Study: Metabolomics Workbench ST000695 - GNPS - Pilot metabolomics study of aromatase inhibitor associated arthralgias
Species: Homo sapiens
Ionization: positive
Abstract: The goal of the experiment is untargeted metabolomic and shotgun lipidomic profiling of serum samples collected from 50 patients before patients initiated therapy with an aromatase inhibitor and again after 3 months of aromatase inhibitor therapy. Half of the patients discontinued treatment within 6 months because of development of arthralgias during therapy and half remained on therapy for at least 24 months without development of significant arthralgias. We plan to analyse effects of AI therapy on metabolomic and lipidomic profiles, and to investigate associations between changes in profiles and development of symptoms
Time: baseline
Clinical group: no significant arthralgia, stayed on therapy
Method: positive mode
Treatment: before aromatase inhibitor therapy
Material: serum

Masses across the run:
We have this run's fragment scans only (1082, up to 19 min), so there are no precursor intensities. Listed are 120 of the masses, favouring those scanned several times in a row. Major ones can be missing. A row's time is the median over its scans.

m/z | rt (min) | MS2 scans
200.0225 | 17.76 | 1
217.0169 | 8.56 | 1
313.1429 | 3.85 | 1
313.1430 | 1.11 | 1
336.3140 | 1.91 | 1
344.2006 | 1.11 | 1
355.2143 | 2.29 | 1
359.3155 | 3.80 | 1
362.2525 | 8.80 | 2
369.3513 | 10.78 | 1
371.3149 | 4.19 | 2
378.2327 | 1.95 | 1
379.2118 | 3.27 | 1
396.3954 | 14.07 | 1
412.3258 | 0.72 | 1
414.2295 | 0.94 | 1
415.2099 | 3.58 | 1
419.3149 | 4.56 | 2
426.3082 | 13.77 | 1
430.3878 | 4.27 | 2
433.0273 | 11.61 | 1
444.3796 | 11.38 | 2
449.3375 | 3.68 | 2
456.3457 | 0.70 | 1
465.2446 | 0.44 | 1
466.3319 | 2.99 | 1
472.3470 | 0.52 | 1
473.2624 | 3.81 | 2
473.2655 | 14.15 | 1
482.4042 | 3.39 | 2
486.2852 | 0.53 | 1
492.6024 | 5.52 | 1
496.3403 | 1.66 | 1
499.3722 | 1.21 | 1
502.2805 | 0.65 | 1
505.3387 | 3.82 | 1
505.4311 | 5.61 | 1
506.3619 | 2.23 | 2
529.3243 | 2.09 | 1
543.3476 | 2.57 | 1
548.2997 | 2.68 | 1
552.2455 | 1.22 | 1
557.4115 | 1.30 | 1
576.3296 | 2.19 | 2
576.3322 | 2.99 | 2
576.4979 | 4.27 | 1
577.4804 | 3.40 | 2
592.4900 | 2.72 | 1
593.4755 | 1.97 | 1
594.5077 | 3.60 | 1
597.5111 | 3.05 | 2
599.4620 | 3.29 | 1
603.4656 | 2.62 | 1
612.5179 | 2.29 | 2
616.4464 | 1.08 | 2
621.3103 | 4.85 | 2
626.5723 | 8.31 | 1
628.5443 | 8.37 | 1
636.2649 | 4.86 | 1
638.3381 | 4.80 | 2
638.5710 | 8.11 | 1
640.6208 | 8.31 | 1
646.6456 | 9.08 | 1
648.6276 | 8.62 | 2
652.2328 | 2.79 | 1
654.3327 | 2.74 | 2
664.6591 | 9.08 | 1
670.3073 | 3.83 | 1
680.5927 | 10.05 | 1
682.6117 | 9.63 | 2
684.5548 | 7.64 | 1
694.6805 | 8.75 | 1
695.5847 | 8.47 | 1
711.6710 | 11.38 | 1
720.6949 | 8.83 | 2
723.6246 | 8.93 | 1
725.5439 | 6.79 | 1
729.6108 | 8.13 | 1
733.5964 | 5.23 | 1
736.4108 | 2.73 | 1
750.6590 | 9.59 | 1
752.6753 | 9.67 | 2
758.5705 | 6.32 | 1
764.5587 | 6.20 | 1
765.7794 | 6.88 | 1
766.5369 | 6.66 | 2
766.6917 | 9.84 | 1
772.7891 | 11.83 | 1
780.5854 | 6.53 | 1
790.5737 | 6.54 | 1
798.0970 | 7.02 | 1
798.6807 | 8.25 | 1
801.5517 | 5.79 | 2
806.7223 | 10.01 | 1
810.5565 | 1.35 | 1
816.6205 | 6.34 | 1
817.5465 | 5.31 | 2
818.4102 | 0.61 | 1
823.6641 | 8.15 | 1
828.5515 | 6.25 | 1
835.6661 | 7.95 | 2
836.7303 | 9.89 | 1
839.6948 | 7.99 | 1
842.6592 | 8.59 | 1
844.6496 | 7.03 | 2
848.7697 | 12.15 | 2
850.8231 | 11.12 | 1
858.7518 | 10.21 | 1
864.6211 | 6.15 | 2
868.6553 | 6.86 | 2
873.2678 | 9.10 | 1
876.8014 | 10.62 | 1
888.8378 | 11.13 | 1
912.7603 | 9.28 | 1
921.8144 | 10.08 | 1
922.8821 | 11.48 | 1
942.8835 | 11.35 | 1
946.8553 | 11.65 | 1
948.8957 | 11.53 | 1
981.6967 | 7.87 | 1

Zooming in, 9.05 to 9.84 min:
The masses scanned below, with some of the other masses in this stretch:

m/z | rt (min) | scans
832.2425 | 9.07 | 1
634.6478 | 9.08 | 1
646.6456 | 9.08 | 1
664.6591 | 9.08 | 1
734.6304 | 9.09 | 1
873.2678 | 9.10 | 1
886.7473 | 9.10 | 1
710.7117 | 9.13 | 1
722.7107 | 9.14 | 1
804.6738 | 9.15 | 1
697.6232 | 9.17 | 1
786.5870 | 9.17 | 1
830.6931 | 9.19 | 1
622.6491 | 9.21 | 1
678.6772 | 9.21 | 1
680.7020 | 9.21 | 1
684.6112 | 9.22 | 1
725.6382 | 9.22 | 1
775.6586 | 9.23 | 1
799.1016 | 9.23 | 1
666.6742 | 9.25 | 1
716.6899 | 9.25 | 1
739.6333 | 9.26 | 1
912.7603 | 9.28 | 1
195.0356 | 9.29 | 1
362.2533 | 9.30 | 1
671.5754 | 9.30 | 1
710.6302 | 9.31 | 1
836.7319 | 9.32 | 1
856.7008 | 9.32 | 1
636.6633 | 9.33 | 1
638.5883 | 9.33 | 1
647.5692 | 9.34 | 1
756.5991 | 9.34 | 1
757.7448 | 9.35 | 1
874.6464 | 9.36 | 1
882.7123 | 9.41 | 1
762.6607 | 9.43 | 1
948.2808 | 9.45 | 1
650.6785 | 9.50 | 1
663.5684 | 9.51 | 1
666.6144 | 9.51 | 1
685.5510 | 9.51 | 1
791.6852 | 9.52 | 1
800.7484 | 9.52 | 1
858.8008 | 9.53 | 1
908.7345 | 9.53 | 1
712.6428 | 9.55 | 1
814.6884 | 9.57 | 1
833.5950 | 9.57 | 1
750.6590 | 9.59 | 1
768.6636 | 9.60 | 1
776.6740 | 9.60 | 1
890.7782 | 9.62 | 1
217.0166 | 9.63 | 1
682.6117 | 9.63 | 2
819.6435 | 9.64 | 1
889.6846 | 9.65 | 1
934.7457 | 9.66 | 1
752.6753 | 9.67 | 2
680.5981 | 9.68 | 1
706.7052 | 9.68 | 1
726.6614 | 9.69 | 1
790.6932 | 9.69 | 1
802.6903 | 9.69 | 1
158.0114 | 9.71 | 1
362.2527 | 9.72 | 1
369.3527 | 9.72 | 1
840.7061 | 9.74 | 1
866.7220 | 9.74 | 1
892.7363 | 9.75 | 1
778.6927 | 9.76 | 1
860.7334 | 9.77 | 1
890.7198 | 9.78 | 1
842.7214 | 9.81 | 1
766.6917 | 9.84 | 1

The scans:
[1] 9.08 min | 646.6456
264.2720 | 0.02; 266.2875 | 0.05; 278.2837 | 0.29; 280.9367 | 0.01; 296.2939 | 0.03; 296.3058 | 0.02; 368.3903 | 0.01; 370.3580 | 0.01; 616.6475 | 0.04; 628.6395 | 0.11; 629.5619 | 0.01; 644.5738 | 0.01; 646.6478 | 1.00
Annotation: Likely formula C43H85NO3 ([M+H-H2O]+, ion C43H84NO2+). Class: Sphingolipids.
Assigned peaks: 278.2837: C19H36N+; 296.2939: C19H38NO+; 628.6395: C43H82NO+ loss of H2O; 646.6478: precursor

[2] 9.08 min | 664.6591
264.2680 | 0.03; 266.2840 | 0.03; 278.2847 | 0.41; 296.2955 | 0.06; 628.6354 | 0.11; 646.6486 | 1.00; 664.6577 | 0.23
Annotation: Comes out with scan 1, and the two masses fit one molecule, C43H85NO3, as [M+H-H2O]+ there and [M+H]+ here. So this ion is probably C43H86NO3+.
Assigned peaks: 278.2847: C19H36N+; 296.2955: C19H38NO+; 646.6486: C43H84NO2+ loss of H2O; 664.6577: precursor

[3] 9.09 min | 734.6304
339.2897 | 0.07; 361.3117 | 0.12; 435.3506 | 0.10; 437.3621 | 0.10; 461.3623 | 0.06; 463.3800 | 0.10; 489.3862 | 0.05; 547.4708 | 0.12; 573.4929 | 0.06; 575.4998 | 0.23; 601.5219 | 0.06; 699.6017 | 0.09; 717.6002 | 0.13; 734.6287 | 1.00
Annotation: Level 3: TG 42:3 | C45H80O6 | [M+NH4]+.
Assigned peaks: 339.2897: C21H39O3+; 361.3117: C24H41O2+; 437.3621: C27H49O4+; 461.3623: C29H49O4+; 463.3800: C29H51O4+; 547.4708: C35H63O4+; 601.5219: C39H69O4+; 717.6002: C45H81O6+ loss of NH3; 734.6287: precursor

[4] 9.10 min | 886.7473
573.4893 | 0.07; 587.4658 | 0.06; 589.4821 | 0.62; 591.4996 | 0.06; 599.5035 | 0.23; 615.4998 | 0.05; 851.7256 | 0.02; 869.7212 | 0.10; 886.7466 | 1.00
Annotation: Best ion formula, uncertain: C55H100NO7+.
Assigned peaks: 573.4893: C37H65O4+; 587.4658: C37H63O5+; 589.4821: C37H65O5+; 591.4996: C37H67O5+; 599.5035: C39H67O4+; 615.4998: C39H67O5+; 869.7212: C55H97O7+ loss of NH3; 886.7466: precursor

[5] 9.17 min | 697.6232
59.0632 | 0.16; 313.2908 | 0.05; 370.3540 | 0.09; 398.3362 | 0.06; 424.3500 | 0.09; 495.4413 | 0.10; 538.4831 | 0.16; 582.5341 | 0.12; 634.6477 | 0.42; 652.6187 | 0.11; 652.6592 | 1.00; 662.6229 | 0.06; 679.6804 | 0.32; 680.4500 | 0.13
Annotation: Reads as inorganic or metal-containing ion.

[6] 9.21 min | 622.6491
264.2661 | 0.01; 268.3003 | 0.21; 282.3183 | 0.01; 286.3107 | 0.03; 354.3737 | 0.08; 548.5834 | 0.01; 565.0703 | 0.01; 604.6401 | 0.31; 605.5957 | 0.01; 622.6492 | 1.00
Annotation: Likely formula C41H83NO2 ([M+H]+, ion C41H84NO2+).
Assigned peaks: 268.3003: C18H38N+; 286.3107: C18H40NO+; 354.3737: C23H48NO+; 604.6401: C41H82NO+ loss of H2O; 622.6492: precursor
Structure candidates for C41H83NO2 [M+H]+, most likely first: CCCCCCCCCCCCCCCCCCCCCCC(=O)NC(C)C(O)CCCCCCCCCCCCCCC (in silico) (0.19); not listed (0.81)

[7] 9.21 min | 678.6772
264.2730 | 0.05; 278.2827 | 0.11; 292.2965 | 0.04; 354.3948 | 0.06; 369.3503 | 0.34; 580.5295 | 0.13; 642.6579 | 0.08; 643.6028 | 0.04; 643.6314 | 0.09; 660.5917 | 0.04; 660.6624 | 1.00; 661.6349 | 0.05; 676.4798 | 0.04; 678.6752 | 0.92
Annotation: Ranked ion formulas (unconfirmed): C44H88NO3+ 0.67. Under C44H88NO3+: fragment formulas: 660.6624 C44H86NO2+, 642.6579 C44H84NO+, 369.3503 C27H45+.

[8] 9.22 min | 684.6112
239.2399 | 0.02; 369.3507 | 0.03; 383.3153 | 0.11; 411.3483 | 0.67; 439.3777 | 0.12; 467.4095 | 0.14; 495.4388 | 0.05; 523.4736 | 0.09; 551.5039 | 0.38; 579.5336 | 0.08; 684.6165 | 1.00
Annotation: triacylglycerol; TG 38:0; C41H78O6; [M+NH4]+.
Assigned peaks: 369.3507: C27H45+; 383.3153: C23H43O4+; 411.3483: C25H47O4+; 439.3777: C27H51O4+; 467.4095: C29H55O4+; 495.4388: C31H59O4+; 523.4736: C33H63O4+; 551.5039: C35H67O4+; 579.5336: C37H71O4+; 684.6165: precursor

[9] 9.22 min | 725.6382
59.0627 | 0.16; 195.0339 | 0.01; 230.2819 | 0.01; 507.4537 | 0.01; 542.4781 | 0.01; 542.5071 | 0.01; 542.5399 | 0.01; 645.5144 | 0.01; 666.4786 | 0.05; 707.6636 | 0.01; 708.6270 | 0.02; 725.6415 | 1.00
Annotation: Best ion formula, uncertain: C43H85N2O6+. Another ion of the same compound would help confirm this.

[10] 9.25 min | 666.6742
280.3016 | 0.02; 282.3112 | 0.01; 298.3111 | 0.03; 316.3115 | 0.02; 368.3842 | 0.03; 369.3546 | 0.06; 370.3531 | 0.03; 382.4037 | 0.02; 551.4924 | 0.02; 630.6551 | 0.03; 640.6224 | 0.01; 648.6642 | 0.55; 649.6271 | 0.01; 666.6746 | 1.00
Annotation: A weak lead: Cer 43:0;O2, C43H87NO3, [M+H]+.
Assigned peaks: 280.3016: C19H38N+; 298.3111: C19H40NO+; 630.6551: C43H84NO+ loss of 2 H2O; 648.6642: C43H86NO2+ loss of H2O; 666.6746: precursor

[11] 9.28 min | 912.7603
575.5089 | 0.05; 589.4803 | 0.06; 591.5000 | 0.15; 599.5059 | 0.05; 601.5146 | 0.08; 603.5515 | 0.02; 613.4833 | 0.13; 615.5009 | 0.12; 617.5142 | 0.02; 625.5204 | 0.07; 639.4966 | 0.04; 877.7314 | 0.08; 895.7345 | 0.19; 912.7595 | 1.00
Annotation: Precursor loses NH3 to 895.7345. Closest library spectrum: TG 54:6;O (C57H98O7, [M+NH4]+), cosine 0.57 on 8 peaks; too weak to name it. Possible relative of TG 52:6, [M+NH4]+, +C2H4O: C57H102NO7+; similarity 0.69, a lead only.

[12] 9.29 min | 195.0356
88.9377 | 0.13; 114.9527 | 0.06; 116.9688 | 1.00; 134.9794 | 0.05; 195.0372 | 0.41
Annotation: Reads as inorganic or metal-containing ion.

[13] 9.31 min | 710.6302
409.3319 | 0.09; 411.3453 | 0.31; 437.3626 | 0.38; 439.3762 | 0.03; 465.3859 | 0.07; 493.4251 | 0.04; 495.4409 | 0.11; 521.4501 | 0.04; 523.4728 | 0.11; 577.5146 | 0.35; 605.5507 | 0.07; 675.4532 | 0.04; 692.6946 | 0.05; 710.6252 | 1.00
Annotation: Level 3: TG 40:1 | C43H80O6 | [M+NH4]+.
Assigned peaks: 409.3319: C25H45O4+; 411.3453: C25H47O4+; 437.3626: C27H49O4+; 439.3762: C27H51O4+; 493.4251: C31H57O4+; 495.4409: C31H59O4+; 523.4728: C33H63O4+; 605.5507: C39H73O4+; 710.6252: precursor

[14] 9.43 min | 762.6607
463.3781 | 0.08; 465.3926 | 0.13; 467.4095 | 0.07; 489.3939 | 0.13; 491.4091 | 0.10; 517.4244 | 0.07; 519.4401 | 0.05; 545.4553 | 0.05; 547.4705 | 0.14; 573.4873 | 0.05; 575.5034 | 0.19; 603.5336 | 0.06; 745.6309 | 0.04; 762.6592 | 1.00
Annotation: [M+NH4]+ of TG 44:3, C47H84O6 (rule-based lipid annotation).
Assigned peaks: 463.3781: C29H51O4+; 465.3926: C29H53O4+; 467.4095: C29H55O4+; 489.3939: C31H53O4+; 491.4091: C31H55O4+; 517.4244: C33H57O4+; 519.4401: C33H59O4+; 545.4553: C35H61O4+; 547.4705: C35H63O4+; 573.4873: C37H65O4+; 575.5034: C37H67O4+; 603.5336: C39H71O4+; 745.6309: C47H85O6+ loss of NH3; 762.6592: precursor

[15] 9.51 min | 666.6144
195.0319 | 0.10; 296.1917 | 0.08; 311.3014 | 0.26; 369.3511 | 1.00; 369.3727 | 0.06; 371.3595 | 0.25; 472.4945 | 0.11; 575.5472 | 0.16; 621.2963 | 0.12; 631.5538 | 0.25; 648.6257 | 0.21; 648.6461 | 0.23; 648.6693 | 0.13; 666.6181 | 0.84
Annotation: Level 3: CE 18:2 | C45H76O2 | [M+NH4]+. Double-bond position and branching are not determined.
Assigned peaks: 369.3511: C27H45+; 369.3727: C24H49O2+; 666.6181: precursor

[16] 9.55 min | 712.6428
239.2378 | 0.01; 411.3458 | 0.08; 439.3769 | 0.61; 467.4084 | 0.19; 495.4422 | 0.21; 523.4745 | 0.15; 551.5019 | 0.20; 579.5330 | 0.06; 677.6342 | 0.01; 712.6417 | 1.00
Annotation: Level 3: TG 40:0 | C43H82O6 | [M+NH4]+.
Assigned peaks: 411.3458: C25H47O4+; 439.3769: C27H51O4+; 467.4084: C29H55O4+; 495.4422: C31H59O4+; 523.4745: C33H63O4+; 551.5019: C35H67O4+; 579.5330: C37H71O4+; 712.6417: precursor

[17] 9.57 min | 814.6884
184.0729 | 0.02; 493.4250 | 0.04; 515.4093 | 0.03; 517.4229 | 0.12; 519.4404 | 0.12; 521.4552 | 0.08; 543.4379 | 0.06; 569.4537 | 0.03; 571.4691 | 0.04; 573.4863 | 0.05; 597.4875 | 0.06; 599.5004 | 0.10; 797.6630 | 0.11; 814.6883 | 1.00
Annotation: [M+NH4]+ of TG 48:5, C51H88O6 (rule-based lipid annotation).
Assigned peaks: 493.4250: C31H57O4+; 515.4093: C33H55O4+; 517.4229: C33H57O4+; 519.4404: C33H59O4+; 521.4552: C33H61O4+; 569.4537: C37H61O4+; 573.4863: C37H65O4+; 597.4875: C39H65O4+; 797.6630: C51H89O6+ loss of NH3; 814.6883: precursor

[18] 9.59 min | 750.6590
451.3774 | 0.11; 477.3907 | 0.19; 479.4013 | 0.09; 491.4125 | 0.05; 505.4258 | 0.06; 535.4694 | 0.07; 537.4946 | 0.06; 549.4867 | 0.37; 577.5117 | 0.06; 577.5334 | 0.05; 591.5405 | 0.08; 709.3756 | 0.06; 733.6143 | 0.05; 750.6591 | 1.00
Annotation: triacylglycerol; TG 43:2; C46H84O6; [M+NH4]+.
Assigned peaks: 451.3774: C28H51O4+; 491.4125: C31H55O4+; 505.4258: C32H57O4+; 549.4867: C35H65O4+; 750.6591: precursor

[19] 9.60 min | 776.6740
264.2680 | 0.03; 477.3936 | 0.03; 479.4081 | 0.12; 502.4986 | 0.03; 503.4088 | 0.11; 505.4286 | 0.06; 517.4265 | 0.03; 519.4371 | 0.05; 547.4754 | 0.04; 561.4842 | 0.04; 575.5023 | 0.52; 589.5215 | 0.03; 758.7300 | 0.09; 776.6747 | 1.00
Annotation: Level 3: TG 45:3 | C48H86O6 | [M+NH4]+.
Assigned peaks: 264.2680: C18H34N+; 477.3936: C30H53O4+; 479.4081: C30H55O4+; 502.4986: C34H64NO+; 503.4088: C32H55O4+; 505.4286: C32H57O4+; 517.4265: C33H57O4+; 547.4754: C35H63O4+; 575.5023: C37H67O4+; 589.5215: C38H69O4+; 776.6747: precursor

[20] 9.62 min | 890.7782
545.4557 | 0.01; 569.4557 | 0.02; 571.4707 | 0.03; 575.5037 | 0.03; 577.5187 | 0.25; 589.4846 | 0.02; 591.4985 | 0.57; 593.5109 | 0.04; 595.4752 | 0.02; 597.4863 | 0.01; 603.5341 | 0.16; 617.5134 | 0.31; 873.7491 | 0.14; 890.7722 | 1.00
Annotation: TG 52:3;O, C55H100O7, [M+NH4]+ (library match). Sum composition; the individual chains are not resolved.
Assigned peaks: 577.5187: C37H69O4+; 589.4846: C37H65O5+; 591.4985: C37H67O5+; 603.5341: C39H71O4+; 617.5134: C39H69O5+; 890.7722: precursor

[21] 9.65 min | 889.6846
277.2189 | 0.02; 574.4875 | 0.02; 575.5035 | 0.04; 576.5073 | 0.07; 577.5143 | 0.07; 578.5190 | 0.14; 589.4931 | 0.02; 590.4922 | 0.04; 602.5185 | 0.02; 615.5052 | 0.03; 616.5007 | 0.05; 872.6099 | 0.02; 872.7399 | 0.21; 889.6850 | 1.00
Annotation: Composition C55H94NaO7+; not identified further. Another ion of the same compound would help confirm this.

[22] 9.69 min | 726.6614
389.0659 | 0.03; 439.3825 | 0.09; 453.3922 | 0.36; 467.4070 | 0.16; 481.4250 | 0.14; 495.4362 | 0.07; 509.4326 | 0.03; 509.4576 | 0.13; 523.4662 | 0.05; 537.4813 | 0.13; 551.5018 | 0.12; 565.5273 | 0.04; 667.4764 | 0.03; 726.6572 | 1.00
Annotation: Lipid: TG 41:0 (C44H84O6, [M+NH4]+).
Assigned peaks: 453.3922: C28H53O4+; 481.4250: C30H57O4+; 509.4576: C32H61O4+; 551.5018: C35H67O4+; 726.6572: precursor

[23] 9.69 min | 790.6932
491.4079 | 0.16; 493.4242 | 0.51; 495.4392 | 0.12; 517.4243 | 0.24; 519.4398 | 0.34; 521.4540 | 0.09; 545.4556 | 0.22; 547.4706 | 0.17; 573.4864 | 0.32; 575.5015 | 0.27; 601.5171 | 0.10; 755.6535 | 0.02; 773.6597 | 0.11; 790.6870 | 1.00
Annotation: triacylglycerol; TG 46:3; C49H88O6; [M+NH4]+.
Assigned peaks: 491.4079: C31H55O4+; 493.4242: C31H57O4+; 495.4392: C31H59O4+; 517.4243: C33H57O4+; 519.4398: C33H59O4+; 521.4540: C33H61O4+; 545.4556: C35H61O4+; 547.4706: C35H63O4+; 573.4864: C37H65O4+; 575.5015: C37H67O4+; 601.5171: C39H69O4+; 755.6535: C49H87O5+ loss of H2O + NH3; 790.6870: precursor

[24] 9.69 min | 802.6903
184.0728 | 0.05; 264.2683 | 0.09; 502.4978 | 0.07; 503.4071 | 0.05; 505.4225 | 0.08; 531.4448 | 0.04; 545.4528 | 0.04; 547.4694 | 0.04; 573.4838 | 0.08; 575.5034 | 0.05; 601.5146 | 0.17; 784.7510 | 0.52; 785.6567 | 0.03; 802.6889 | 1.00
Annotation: [M+NH4]+ of TG 47:4, C50H88O6 (rule-based lipid annotation).
Assigned peaks: 264.2683: C18H34N+; 502.4978: C34H64NO+; 503.4071: C32H55O4+; 531.4448: C34H59O4+; 575.5034: C37H67O4+; 802.6889: precursor

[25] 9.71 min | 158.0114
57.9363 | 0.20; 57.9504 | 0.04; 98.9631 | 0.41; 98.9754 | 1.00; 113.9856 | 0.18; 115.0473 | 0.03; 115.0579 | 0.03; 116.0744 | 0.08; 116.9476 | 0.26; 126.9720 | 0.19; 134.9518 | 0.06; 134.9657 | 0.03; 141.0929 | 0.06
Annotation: Reads as inorganic or metal-containing ion.

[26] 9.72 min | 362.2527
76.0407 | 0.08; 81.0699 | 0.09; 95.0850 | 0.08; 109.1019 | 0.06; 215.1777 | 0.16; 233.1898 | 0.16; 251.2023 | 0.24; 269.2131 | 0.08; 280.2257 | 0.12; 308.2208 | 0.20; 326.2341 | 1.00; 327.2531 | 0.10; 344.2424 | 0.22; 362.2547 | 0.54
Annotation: Likely formula C18H35NO6 ([M+H]+, ion C18H36NO6+).
Assigned peaks: 81.0699: C6H9+; 95.0850: C7H11+; 109.1019: C8H13+; 233.1898: C16H25O+; 251.2023: C16H27O2+; 269.2131: C16H29O3+ loss of C2H7NO3; 308.2208: C18H30NO3+ loss of 3 H2O; 326.2341: C18H32NO4+ loss of 2 H2O; 344.2424: C18H34NO5+ loss of H2O; 362.2547: precursor
Structure candidates for C18H35NO6 [M+H]+, most likely first: O=C(O)CNC(=O)CCCCCCCC(O)C(O)CCCCCCO (in silico) (0.19); not listed (0.81)

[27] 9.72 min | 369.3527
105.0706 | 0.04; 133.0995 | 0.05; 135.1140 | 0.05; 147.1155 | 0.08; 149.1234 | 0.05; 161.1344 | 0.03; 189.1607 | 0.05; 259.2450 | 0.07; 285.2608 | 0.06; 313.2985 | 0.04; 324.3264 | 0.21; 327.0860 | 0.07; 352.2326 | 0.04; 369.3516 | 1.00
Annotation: Best ion formula, uncertain: C27H45+. A better scan would help confirm this.

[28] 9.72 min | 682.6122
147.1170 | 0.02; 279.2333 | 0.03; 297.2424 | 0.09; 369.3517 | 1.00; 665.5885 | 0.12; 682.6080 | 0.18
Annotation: Lipid CE 18:2;O (C45H76O3, [M+NH4]+); chains and positions are not fixed.
Assigned peaks: 297.2424: C18H33O3+; 369.3517: C27H45+; 665.5885: C45H77O3+ loss of NH3; 682.6080: precursor

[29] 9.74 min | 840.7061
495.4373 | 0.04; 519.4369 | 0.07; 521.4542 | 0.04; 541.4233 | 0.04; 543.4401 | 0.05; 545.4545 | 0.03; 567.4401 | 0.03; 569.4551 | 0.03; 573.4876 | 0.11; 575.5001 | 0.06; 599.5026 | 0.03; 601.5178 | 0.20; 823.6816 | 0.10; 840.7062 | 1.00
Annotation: triacylglycerol; TG 50:6; C53H90O6; [M+NH4]+.
Assigned peaks: 521.4542: C33H61O4+; 541.4233: C35H57O4+; 543.4401: C35H59O4+; 545.4545: C35H61O4+; 567.4401: C37H59O4+; 569.4551: C37H61O4+; 573.4876: C37H65O4+; 599.5026: C39H67O4+; 601.5178: C39H69O4+; 823.6816: C53H91O6+ loss of NH3; 840.7062: precursor

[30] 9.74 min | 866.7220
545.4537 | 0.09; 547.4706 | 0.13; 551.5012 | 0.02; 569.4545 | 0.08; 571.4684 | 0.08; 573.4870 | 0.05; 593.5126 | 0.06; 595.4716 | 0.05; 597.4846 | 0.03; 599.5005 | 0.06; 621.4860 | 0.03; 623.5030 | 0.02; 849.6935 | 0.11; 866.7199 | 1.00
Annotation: Level 3: TG 52:7 | C55H92O6 | [M+NH4]+.
Assigned peaks: 547.4706: C35H63O4+; 551.5012: C35H67O4+; 569.4545: C37H61O4+; 573.4870: C37H65O4+; 593.5126: C37H69O5+; 595.4716: C39H63O4+; 599.5005: C39H67O4+; 621.4860: C41H65O4+; 623.5030: C41H67O4+; 849.6935: C55H93O6+ loss of NH3; 866.7199: precursor

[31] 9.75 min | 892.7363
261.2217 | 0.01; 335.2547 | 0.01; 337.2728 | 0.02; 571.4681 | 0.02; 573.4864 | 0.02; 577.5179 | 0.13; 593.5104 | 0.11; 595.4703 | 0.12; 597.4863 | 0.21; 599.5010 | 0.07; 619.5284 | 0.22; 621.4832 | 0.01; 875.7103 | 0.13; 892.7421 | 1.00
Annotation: [M+NH4]+ of TG 54:8, C57H94O6 (rule-based lipid annotation). Only the total of carbons and double bonds is known.
Assigned peaks: 261.2217: C18H29O+; 337.2728: C21H37O3+; 573.4864: C37H65O4+; 577.5179: C37H69O4+; 595.4703: C39H63O4+; 597.4863: C39H65O4+; 599.5010: C39H67O4+; 619.5284: C39H71O5+; 875.7103: C57H95O6+ loss of NH3; 892.7421: precursor

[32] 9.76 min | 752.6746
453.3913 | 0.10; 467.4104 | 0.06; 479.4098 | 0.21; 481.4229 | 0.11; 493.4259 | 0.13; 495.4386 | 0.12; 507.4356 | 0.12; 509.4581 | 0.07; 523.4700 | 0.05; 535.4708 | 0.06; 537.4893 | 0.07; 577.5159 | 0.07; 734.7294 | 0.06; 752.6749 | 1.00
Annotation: Composition C46H90NO6+; not identified further. Class: Glycerolipids.
Assigned peaks: 467.4104: C29H55O4+; 479.4098: C30H55O4+; 481.4229: C30H57O4+; 493.4259: C31H57O4+; 495.4386: C31H59O4+; 509.4581: C32H61O4+; 523.4700: C33H63O4+; 535.4708: C34H63O4+; 537.4893: C34H65O4+; 752.6749: precursor

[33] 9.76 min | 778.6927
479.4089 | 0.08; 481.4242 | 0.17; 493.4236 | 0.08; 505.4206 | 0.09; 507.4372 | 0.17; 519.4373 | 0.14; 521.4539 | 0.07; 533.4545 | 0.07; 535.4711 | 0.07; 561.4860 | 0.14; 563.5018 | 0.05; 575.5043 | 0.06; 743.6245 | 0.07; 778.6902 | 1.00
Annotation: Composition C48H92NO6+; not identified further.
Assigned peaks: 479.4089: C30H55O4+; 481.4242: C30H57O4+; 493.4236: C31H57O4+; 533.4545: C34H61O4+; 535.4711: C34H63O4+; 561.4860: C36H65O4+; 563.5018: C36H67O4+; 575.5043: C37H67O4+; 778.6902: precursor

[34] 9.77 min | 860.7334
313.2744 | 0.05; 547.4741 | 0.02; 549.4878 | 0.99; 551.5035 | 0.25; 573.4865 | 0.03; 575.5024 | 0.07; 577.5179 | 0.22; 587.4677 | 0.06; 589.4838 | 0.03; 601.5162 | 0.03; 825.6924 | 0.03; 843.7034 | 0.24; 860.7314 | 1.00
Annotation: Likely formula C53H94O7 ([M+NH4]+, ion C53H98NO7+).
Assigned peaks: 313.2744: C19H37O3+; 549.4878: C35H65O4+; 551.5035: C35H67O4+; 575.5024: C37H67O4+; 577.5179: C37H69O4+; 587.4677: C37H63O5+; 843.7034: C53H95O7+ loss of NH3; 860.7314: precursor

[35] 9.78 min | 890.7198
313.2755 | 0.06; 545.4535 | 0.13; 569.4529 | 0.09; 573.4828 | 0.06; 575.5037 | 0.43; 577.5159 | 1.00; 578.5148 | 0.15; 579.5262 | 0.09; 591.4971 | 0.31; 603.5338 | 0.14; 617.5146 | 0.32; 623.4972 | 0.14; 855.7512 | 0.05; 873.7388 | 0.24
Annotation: Composition C57H96NO6+; not identified further.

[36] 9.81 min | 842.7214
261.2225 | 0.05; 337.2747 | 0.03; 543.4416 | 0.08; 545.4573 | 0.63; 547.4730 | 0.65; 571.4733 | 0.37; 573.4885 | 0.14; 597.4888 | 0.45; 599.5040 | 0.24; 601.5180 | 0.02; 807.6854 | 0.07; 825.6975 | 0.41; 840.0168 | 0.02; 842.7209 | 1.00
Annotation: Lipid: TG 50:5 (C53H92O6, [M+NH4]+).
Assigned peaks: 261.2225: C18H29O+; 337.2747: C21H37O3+; 543.4416: C35H59O4+; 545.4573: C35H61O4+; 547.4730: C35H63O4+; 571.4733: C37H63O4+; 573.4885: C37H65O4+; 597.4888: C39H65O4+; 599.5040: C39H67O4+; 807.6854: C53H91O5+ loss of H2O + NH3; 825.6975: C53H93O6+ loss of NH3; 842.7209: precursor

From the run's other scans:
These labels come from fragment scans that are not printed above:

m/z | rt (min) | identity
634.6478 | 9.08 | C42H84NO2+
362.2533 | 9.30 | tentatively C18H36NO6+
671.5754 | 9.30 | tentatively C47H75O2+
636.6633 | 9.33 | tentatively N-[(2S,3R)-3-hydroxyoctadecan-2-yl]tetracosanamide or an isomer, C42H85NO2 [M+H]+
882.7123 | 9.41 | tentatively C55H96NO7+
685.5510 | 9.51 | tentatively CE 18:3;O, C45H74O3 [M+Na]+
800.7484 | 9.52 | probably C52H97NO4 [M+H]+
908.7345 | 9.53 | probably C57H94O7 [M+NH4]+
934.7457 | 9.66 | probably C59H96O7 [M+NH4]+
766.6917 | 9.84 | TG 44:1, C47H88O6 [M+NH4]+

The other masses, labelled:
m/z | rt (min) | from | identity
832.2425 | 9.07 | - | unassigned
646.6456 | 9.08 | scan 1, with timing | probably [M+H-H2O]+ of the molecule that gives 664.6591 (C43H85NO3)
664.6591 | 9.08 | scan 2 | probably C43H85NO3 [M+H]+
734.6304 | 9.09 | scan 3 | TG 42:3, C45H80O6 [M+NH4]+
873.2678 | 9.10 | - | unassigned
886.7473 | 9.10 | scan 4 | tentatively C55H100NO7+
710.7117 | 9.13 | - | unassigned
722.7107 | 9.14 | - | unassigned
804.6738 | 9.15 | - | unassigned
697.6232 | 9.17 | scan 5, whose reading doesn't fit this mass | unassigned
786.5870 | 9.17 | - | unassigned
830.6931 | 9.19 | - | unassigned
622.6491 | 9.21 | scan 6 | probably C41H83NO2 [M+H]+
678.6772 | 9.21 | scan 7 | unassigned
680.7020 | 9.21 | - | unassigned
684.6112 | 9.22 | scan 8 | TG 38:0, C41H78O6 [M+NH4]+
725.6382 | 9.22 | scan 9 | tentatively C43H85N2O6+
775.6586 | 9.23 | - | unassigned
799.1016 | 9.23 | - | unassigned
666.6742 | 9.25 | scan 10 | tentatively Cer 43:0;O2, C43H87NO3 [M+H]+
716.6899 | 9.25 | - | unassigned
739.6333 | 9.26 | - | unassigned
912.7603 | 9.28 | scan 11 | unassigned
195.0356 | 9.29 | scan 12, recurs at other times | probably an inorganic or metal-containing ion (perhaps background, or a peak's tail)
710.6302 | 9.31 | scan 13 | TG 40:1, C43H80O6 [M+NH4]+
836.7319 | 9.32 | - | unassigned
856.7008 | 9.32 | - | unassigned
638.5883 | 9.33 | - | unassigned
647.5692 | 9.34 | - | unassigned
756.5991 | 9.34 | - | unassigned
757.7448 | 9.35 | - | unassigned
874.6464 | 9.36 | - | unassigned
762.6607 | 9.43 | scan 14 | TG 44:3, C47H84O6 [M+NH4]+
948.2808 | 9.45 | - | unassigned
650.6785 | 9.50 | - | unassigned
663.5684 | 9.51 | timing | probably [M+H]+ of the molecule that gives 685.5510 (tentatively CE 18:3;O)
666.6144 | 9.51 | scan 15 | CE 18:2, C45H76O2 [M+NH4]+
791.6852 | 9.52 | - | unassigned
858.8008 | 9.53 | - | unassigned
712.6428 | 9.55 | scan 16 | TG 40:0, C43H82O6 [M+NH4]+
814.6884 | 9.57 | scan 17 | TG 48:5, C51H88O6 [M+NH4]+
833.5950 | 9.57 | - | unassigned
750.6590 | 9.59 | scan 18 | TG 43:2, C46H84O6 [M+NH4]+
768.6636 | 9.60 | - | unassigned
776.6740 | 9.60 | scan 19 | TG 45:3, C48H86O6 [M+NH4]+
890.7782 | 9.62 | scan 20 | putatively TG 52:3;O, C55H100O7 [M+NH4]+
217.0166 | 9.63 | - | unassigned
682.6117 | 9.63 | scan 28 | CE 18:2;O, C45H76O3 [M+NH4]+
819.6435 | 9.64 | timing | probably [M+Na]+ of the molecule that gives 814.6884 (TG 48:5)
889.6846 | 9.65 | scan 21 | probably C55H94NaO7+
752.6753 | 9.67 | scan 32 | C46H90NO6+
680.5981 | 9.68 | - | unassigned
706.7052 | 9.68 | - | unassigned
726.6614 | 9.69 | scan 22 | TG 41:0, C44H84O6 [M+NH4]+
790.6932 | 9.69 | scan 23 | TG 46:3, C49H88O6 [M+NH4]+
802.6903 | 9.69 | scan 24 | TG 47:4, C50H88O6 [M+NH4]+
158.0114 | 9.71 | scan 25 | probably an inorganic or metal-containing ion
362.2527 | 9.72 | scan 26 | probably C18H35NO6 [M+H]+
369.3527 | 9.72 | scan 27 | tentatively C27H45+
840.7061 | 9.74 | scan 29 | TG 50:6, C53H90O6 [M+NH4]+
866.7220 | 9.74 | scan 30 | TG 52:7, C55H92O6 [M+NH4]+
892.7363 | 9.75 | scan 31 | TG 54:8, C57H94O6 [M+NH4]+
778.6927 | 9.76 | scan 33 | C48H92NO6+
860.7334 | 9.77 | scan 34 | probably C53H94O7 [M+NH4]+
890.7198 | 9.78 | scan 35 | probably C57H96NO6+
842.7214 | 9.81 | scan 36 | TG 50:5, C53H92O6 [M+NH4]+

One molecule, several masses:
- At 9.08 min, 2 masses probably come from one molecule, C43H85NO3: 664.6591 [M+H]+ and 646.6456 [M+H-H2O]+.
- At 9.51 min, 2 masses probably come from one molecule, tentatively CE 18:3;O (C45H74O3): 685.5510 [M+Na]+ and 663.5684 [M+H]+.
- At 9.57 min, 2 masses probably come from one molecule, TG 48:5 (C51H88O6): 814.6884 [M+NH4]+ and 819.6435 [M+Na]+.